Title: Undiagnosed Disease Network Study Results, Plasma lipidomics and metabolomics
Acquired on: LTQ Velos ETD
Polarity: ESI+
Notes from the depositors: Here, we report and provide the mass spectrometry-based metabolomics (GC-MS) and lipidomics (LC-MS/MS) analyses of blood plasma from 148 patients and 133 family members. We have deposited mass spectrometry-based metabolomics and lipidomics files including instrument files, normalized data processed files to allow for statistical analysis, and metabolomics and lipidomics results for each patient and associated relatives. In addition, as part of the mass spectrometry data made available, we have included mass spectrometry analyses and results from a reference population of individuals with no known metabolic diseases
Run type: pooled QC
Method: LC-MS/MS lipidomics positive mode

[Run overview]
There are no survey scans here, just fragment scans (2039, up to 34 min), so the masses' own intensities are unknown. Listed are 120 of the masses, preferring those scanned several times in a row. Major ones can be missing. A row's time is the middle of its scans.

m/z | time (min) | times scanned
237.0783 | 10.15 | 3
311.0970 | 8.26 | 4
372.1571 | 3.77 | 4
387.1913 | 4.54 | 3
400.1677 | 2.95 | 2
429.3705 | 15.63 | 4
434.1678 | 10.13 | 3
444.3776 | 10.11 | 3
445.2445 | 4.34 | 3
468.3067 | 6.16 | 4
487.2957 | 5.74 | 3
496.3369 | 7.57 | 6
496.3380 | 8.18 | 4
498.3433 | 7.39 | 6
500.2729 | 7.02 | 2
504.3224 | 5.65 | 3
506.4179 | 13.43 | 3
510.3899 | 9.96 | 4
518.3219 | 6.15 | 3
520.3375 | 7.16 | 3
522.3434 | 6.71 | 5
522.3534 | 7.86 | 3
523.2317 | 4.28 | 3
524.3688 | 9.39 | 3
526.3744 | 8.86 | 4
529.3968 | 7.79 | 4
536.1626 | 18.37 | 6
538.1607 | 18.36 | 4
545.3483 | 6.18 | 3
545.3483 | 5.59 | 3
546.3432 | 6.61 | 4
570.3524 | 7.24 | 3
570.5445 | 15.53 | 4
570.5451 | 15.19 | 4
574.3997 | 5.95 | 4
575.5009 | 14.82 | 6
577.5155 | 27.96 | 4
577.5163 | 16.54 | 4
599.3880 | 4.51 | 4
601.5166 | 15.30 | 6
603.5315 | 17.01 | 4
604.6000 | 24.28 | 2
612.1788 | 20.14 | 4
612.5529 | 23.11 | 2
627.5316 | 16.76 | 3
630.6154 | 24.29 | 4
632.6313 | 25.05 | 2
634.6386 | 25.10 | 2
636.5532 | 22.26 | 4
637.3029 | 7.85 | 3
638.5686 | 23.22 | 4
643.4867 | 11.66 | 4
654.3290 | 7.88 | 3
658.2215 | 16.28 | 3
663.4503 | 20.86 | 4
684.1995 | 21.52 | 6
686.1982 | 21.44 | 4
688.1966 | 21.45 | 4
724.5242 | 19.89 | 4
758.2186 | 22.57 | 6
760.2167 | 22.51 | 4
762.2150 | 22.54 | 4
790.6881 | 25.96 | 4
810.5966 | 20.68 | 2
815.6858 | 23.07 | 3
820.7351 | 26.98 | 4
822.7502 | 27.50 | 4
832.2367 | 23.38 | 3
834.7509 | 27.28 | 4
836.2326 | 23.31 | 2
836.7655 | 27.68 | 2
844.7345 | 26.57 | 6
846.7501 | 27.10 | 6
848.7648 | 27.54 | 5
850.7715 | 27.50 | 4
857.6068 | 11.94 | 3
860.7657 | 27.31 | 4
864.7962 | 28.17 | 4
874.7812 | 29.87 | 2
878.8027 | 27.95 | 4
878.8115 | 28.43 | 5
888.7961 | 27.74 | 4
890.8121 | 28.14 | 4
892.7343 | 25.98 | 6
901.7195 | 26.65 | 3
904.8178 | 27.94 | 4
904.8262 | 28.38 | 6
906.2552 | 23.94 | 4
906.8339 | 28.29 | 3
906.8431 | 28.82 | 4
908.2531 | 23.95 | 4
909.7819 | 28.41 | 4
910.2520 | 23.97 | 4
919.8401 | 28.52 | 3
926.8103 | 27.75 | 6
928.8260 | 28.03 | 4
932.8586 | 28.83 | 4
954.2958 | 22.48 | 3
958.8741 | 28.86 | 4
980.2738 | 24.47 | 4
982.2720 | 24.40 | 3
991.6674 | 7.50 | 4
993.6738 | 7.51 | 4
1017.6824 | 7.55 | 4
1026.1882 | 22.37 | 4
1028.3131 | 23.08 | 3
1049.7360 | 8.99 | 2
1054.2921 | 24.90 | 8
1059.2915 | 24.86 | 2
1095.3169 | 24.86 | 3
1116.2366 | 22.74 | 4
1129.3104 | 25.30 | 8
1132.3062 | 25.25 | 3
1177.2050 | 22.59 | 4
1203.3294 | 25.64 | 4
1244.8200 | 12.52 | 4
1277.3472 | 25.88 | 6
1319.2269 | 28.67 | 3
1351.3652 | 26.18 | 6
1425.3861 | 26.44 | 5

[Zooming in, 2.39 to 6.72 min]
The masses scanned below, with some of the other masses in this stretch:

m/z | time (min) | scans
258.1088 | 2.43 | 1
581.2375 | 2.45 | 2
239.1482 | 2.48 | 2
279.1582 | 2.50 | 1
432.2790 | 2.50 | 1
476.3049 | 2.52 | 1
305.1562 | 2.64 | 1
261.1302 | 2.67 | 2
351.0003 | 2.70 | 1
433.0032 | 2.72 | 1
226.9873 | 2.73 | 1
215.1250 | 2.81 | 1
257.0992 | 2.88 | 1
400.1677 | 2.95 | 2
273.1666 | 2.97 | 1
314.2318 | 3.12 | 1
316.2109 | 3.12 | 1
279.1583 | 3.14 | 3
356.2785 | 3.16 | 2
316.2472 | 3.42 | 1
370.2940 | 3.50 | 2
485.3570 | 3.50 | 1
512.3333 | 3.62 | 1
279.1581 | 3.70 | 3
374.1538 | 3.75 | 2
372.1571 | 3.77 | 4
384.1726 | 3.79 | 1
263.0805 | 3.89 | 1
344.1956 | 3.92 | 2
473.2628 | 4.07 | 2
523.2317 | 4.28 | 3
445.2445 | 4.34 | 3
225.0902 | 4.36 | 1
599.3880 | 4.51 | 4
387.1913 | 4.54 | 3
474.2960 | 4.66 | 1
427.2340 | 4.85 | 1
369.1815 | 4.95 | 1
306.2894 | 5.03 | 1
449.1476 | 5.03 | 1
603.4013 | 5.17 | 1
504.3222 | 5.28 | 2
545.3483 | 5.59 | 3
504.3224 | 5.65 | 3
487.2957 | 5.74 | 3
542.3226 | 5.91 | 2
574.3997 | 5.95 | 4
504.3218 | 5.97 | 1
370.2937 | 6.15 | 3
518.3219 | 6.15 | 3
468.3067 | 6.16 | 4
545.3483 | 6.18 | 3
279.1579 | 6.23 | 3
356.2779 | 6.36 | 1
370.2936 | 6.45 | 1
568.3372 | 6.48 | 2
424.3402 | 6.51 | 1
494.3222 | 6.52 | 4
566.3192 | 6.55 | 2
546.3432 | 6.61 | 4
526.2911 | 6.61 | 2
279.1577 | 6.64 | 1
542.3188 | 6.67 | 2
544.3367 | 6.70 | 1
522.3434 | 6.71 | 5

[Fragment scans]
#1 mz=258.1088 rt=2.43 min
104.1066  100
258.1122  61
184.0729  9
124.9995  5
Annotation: Ranked ion formulas (unconfirmed): C8H21NO6P+, score 0.78; C10H21KNO4+, score 0.16. If C8H21NO6P+: fragments: 184.0729 C5H15NO4P+, 124.9995 C2H6O4P+, 104.1066 C5H14NO+.

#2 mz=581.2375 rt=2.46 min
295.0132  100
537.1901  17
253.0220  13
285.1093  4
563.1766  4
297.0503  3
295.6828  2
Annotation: Tentative composition C33H33N4O6+. This scan alone may not settle the call. Estimated probability 0.73.
Fragment ions:
- 537.1901 C31H27N3O6+•

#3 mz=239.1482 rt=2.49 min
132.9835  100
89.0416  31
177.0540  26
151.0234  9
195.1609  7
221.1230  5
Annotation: The ion is C10H23O6+. This scan alone may not settle the call. Much of the strong signal is not assigned to this ion.

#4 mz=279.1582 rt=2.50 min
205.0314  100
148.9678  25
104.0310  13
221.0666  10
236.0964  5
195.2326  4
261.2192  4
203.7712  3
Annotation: The ion is C16H23O4+. This scan alone may not settle the call. Much of the strong signal is not assigned to this ion.

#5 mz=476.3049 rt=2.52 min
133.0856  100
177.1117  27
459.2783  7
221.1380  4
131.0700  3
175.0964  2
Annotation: [M+NH4]+ of C20H42O11, probably decaethylene glycol, OCCOCCOCCOCCOCCOCCOCCOCCOCCOCCO. Estimated probability 0.87.
Fragment ions:
- 133.0856 C6H13O3+ (piece *CCOCCOCCO)
- 177.1117 C8H17O4+ (piece *CCOCCOCCOCCO)
- 459.2783 C20H43O11+ (loss of NH3)
Candidates for C20H42O11 [M+NH4]+, with the chance of each:
- decaethylene glycol, OCCOCCOCCOCCOCCOCCOCCOCCOCCOCCO 87%
- none of these 13%

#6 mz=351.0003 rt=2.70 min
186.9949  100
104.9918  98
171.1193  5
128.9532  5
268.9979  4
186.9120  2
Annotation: Probably not a sample metabolite as such: salt cluster ion, C8H12O8Na5+. Estimated probability 0.97.

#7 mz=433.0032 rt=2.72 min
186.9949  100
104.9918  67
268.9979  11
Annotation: Probably not a sample metabolite as such: salt cluster ion, C10H15O10Na6+. Estimated probability 0.87.

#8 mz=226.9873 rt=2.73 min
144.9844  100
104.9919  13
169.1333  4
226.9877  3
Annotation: Probably not a sample metabolite as such: salt cluster ion, C4H7O5Na4+. Estimated probability 0.97.

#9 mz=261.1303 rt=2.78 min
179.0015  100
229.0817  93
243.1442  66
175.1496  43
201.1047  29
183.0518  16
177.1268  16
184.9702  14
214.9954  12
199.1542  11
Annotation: Tentative composition C10H22NaO6+. Another ion of the same compound would help confirm this. Much of the strong signal is not assigned to this ion.

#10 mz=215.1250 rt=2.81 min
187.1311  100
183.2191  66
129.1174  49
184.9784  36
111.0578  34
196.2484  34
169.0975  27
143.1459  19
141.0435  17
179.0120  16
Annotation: Losses from the precursor: CO to 187.1311.

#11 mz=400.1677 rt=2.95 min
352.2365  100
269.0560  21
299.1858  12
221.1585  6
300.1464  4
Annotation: The ion is C21H26N3O3S+. This scan alone may not settle the call. Much of the strong signal is not assigned to this ion.

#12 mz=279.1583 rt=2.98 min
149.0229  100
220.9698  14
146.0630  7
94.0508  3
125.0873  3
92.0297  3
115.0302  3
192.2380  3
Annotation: Likely formula C16H22O4 ([M+H]+, ion C16H23O4+). Estimated probability 0.70.
Fragment ions:
- 149.0229 C8H5O3+ (loss of C8H18O)
Candidates for C16H22O4 [M+H]+, with the chance of each:
- Diisobutyl phthalate, CC(C)COC(=O)c1ccccc1C(=O)OCC(C)C 20%
- Octyl hydrogen phthalate, CCCCCCCCOC(=O)c1ccccc1C(=O)O 6%
- Dibutyl phthalate, CCCCOC(=O)c1ccccc1C(=O)OCCCC 6%
- none of these 68%

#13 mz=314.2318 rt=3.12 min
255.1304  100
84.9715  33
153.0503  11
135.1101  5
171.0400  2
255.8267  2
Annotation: Tentative composition C17H32NO4+. This scan alone may not settle the call. Much of the strong signal is not assigned to this ion.

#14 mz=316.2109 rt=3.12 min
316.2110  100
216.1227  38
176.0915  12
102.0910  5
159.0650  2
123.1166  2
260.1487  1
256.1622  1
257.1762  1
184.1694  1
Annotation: Tentatively COC(=O)CCC(=O)OCCN1C(C)(C)CC(O)CC1(C)C (C16H29NO5, [M+H]+). Estimated probability 0.64.
Fragment ions:
- 102.0910 C5H12NO+
- 123.1166 C9H15+ (loss of C7H15NO5)
- 159.0650 C7H11O4+ (loss of C9H19NO)
- 176.0915 C7H14NO4+ (loss of C9H16O)
- 216.1227 C10H18NO4+ (loss of C6H12O)
- 316.2110 C16H30NO5+ precursor
Candidates for C16H29NO5 [M+H]+, with the chance of each:
- COC(=O)CCC(=O)OCCN1C(C)(C)CC(O)CC1(C)C 64%
- C=C(CC(=O)OC)OOCCN1C(C)(C)CC(O)CC1(C)C 6%
- COC(=O)CCC(=O)OCCN1C(C)(C)CCC(O)C1(C)C 3%
- none of these 27%

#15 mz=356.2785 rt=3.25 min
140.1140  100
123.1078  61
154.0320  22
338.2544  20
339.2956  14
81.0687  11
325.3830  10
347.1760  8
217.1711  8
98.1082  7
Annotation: Tentative composition C20H38NO4+. This scan alone may not settle the call. Much of the strong signal is not assigned to this ion.

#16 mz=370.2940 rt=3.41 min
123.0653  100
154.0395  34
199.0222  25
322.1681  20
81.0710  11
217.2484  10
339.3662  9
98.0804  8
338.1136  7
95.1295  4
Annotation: Tentative composition C21H40NO4+. This scan alone may not settle the call. Estimated probability 0.66.
Fragment ions:
- 123.0653 C4H11O4+

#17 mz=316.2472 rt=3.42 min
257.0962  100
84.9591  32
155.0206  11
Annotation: Tentative composition C17H34NO4+. This scan alone may not settle the call. Much of the strong signal is not assigned to this ion.

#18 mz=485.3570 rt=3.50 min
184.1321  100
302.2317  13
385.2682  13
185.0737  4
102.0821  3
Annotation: Likely formula C26H48N2O6 ([M+H]+, ion C26H49N2O6+). This scan alone may not settle the call. Estimated probability 0.77.
Fragment ions:
- 184.1321 C10H18NO2+
- 302.2317 C16H32NO4+ (loss of C10H17NO2)
- 385.2682 C20H37N2O5+ (loss of C6H12O)
Candidates for C26H48N2O6 [M+H]+, with the chance of each:
- CC1(C)CC(OC(=O)CCC(=O)OC2CC(C)(C)N(CCO)C(C)(C)C2)CC(C)(C)N1CCO 35%
- CCON1C(C)(C)CC(OC(=O)CCC(=O)OC2CC(C)(C)N(OCC)C(C)(C)C2)CC1(C)C 4%
- none of these 61%

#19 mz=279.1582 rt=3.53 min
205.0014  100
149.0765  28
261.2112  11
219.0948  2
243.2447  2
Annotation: The ion is C16H23O4+. This scan alone may not settle the call. Much of the strong signal is not assigned to this ion.

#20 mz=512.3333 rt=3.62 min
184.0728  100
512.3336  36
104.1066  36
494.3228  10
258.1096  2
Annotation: A weak lead: LPC 16:0;O, C24H50NO8P, [M+H]+. Estimated probability 0.99.
Fragment ions:
- 104.1066 C5H14NO+
- 184.0728 C5H15NO4P+
- 494.3228 C24H49NO7P+ (loss of H2O)
- 512.3336 C24H51NO8P+ precursor

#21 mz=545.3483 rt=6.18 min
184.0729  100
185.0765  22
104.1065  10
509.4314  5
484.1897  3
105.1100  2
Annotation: Tentative composition C31H50N2O4P+. Another ion of the same compound would help confirm this. Estimated probability 0.53.
Fragment ions:
- 104.1065 C5H14NO+
- 184.0729 C5H15NO4P+

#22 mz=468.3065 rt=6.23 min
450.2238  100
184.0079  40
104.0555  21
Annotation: Tentative composition C22H47NO7P+. This scan alone may not settle the call. Much of the strong signal is not assigned to this ion.

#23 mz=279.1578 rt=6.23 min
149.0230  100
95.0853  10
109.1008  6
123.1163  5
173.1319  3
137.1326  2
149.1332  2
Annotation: Tentatively Dibutyl phthalate, CCCCOC(=O)c1ccccc1C(=O)OCCCC or a related isomer (C16H22O4, [M+H]+). Estimated probability 0.51.
Fragment ions:
- 95.0853 C7H11+ (loss of C9H12O4)
- 109.1008 C8H13+ (loss of C8H10O4)
- 123.1163 C9H15+ (loss of C7H8O4)
- 149.0230 C8H5O3+ (loss of C8H18O)

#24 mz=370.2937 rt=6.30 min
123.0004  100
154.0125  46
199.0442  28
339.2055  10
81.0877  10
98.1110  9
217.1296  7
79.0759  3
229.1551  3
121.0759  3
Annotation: Tentative composition C21H40NO4+. This scan alone may not settle the call.

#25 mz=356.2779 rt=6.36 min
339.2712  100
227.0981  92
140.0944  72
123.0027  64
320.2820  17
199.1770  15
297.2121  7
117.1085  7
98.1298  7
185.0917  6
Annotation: Tentative composition C20H38NO4+. This scan alone may not settle the call. Much of the strong signal is not assigned to this ion.

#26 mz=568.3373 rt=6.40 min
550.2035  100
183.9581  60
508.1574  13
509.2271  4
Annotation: The ion is C30H51NO7P+. This scan alone may not settle the call. Much of the strong signal is not assigned to this ion.

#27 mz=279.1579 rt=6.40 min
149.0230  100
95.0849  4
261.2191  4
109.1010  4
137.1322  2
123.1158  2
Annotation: Tentatively Dibutyl phthalate, CCCCOC(=O)c1ccccc1C(=O)OCCCC or a related isomer (C16H22O4, [M+H]+). Estimated probability 0.52. Class: Benzene and substituted derivatives.
Fragment ions:
- 95.0849 C7H11+ (loss of C9H12O4)
- 149.0230 C8H5O3+ (loss of C8H18O)

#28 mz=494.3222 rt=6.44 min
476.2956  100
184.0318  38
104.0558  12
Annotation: Tentative composition C24H49NO7P+. This scan alone may not settle the call. Much of the strong signal is not assigned to this ion.

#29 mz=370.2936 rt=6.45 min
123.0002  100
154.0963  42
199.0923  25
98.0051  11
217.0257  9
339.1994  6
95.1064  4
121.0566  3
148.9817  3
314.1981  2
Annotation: Tentative composition C21H40NO4+. This scan alone may not settle the call. Much of the strong signal is not assigned to this ion.

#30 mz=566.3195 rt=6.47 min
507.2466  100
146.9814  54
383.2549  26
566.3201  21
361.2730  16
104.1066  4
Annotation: Probably LPC 20:4, C28H50NO7P, as [M+Na]+. Estimated probability 0.85.
Fragment ions:
- 146.9814 C2H5NaO4P+
- 361.2730 C23H37O3+
- 507.2466 C25H41NaO7P+ (loss of C3H9N)
- 566.3201 C28H50NNaO7P+ precursor

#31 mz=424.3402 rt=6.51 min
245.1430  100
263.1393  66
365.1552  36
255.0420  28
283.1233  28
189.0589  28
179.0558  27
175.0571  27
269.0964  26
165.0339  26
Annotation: Tentative composition C25H46NO4+. This scan alone may not settle the call.

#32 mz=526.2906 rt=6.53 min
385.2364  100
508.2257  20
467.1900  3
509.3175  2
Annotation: Tentative composition C27H45NO7P+. Estimated probability 0.51.
Fragment ions:
- 385.2364 C24H33O4+

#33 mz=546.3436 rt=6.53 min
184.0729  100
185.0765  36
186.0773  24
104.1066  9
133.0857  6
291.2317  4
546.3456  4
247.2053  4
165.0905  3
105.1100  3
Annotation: Fragments with one fitting formula: 133.0857 C6H13O3+, 104.1066 C5H14NO+.

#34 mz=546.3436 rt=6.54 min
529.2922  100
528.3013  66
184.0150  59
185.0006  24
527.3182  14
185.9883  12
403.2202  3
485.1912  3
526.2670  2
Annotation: Tentative composition C28H51NO7P+. The selected precursor is its M+2 isotope peak.

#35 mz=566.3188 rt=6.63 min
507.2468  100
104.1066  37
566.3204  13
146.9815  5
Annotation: Probably LPC 20:4, C28H50NO7P, as [M+Na]+. Estimated probability 0.89.
Fragment ions:
- 104.1066 C5H14NO+
- 146.9815 C2H5NaO4P+
- 507.2468 C25H41NaO7P+ (loss of C3H9N)
- 566.3204 C28H50NNaO7P+ precursor

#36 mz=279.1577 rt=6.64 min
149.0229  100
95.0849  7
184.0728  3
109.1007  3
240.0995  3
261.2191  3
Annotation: Tentatively Dibutyl phthalate, CCCCOC(=O)c1ccccc1C(=O)OCCCC or a related isomer (C16H22O4, [M+H]+). Estimated probability 0.51.
Fragment ions:
- 95.0849 C7H11+ (loss of C9H12O4)
- 149.0229 C8H5O3+ (loss of C8H18O)

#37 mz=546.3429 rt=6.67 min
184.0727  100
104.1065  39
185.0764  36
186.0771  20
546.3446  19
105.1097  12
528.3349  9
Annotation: Tentative composition C28H51NO7P+. The selected precursor is its M+2 isotope peak. Estimated probability 0.58.

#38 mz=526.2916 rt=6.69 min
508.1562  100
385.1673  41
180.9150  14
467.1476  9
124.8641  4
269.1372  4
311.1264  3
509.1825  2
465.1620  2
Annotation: The ion is C27H45NO7P+. This scan alone may not settle the call.

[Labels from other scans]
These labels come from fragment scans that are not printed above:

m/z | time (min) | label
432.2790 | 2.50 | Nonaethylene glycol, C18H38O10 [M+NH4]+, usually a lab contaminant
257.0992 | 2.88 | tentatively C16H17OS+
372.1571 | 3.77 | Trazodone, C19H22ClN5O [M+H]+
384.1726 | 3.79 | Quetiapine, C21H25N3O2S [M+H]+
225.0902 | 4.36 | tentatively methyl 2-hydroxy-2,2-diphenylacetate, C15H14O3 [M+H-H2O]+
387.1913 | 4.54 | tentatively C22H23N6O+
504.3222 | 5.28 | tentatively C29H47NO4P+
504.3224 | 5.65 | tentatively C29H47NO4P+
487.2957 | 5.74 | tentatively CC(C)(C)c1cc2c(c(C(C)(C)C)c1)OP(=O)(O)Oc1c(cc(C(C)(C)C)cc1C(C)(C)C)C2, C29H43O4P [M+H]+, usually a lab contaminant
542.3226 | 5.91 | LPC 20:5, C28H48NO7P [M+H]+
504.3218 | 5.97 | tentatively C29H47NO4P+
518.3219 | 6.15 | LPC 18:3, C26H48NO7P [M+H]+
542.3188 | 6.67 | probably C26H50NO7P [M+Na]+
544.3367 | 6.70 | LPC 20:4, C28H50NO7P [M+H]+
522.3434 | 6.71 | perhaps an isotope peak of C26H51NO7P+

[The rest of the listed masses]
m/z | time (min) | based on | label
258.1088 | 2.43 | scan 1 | unknown
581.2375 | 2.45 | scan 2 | tentatively C33H33N4O6+
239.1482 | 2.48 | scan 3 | probably C10H23O6+ (the spectrum may be mixed)
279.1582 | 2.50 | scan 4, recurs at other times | probably C16H23O4+ (the spectrum may be mixed) (perhaps background, or a peak's tail)
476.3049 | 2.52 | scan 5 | likely decaethylene glycol, C20H42O11 [M+NH4]+, usually a lab contaminant
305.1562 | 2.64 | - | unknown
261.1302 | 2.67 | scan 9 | tentatively C10H22NaO6+ (the spectrum may be mixed)
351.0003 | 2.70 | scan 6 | probably a salt cluster ion
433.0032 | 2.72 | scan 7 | probably a salt cluster ion
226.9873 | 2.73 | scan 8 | probably a salt cluster ion
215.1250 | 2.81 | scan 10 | unknown
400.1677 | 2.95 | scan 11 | probably C21H26N3O3S+ (the spectrum may be mixed)
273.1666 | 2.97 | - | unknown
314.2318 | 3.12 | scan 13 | tentatively C17H32NO4+ (the spectrum may be mixed)
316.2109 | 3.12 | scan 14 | tentatively COC(=O)CCC(=O)OCCN1C(C)(C)CC(O)CC1(C)C, C16H29NO5 [M+H]+, usually a lab contaminant
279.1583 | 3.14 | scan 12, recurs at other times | probably C16H22O4 [M+H]+ (perhaps background, or a peak's tail)
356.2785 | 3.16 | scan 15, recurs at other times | tentatively C20H38NO4+ (the spectrum may be mixed) (perhaps background, or a peak's tail)
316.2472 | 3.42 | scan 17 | tentatively C17H34NO4+ (the spectrum may be mixed)
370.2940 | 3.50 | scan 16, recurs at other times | tentatively C21H40NO4+ (perhaps background, or a peak's tail)
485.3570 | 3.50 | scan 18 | probably C26H48N2O6 [M+H]+
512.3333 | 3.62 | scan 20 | tentatively LPC 16:0;O, C24H50NO8P [M+H]+
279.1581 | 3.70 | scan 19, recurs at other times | probably C16H23O4+ (the spectrum may be mixed) (perhaps background, or a peak's tail)
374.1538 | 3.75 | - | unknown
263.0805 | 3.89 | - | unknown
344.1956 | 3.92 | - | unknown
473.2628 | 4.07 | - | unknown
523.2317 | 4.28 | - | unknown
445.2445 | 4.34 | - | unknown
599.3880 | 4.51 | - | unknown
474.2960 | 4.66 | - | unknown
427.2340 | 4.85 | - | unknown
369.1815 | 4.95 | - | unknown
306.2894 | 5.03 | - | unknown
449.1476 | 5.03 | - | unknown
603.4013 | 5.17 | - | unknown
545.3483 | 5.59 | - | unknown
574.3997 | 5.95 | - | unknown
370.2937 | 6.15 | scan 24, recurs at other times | tentatively C21H40NO4+ (perhaps background, or a peak's tail)
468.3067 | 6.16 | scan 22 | tentatively C22H47NO7P+ (the spectrum may be mixed)
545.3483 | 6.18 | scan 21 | tentatively C31H50N2O4P+
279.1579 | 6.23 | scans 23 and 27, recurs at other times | tentatively Dibutyl phthalate or an isomer, C16H22O4 [M+H]+, usually a lab contaminant (perhaps background, or a peak's tail)
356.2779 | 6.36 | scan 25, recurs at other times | tentatively C20H38NO4+ (the spectrum may be mixed) (perhaps background, or a peak's tail)
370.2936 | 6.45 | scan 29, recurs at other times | tentatively C21H40NO4+ (the spectrum may be mixed) (perhaps background, or a peak's tail)
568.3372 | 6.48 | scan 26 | probably C30H51NO7P+ (the spectrum may be mixed)
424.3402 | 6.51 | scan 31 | tentatively C25H46NO4+
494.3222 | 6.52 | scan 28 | tentatively C24H49NO7P+ (the spectrum may be mixed)
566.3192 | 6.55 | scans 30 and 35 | likely LPC 20:4, C28H50NO7P [M+Na]+
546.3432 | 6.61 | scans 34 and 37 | perhaps an isotope peak of C28H51NO7P+
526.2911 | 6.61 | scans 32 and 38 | tentatively C27H45NO7P+
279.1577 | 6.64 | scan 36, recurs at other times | tentatively Dibutyl phthalate or an isomer, C16H22O4 [M+H]+, usually a lab contaminant (perhaps background, or a peak's tail)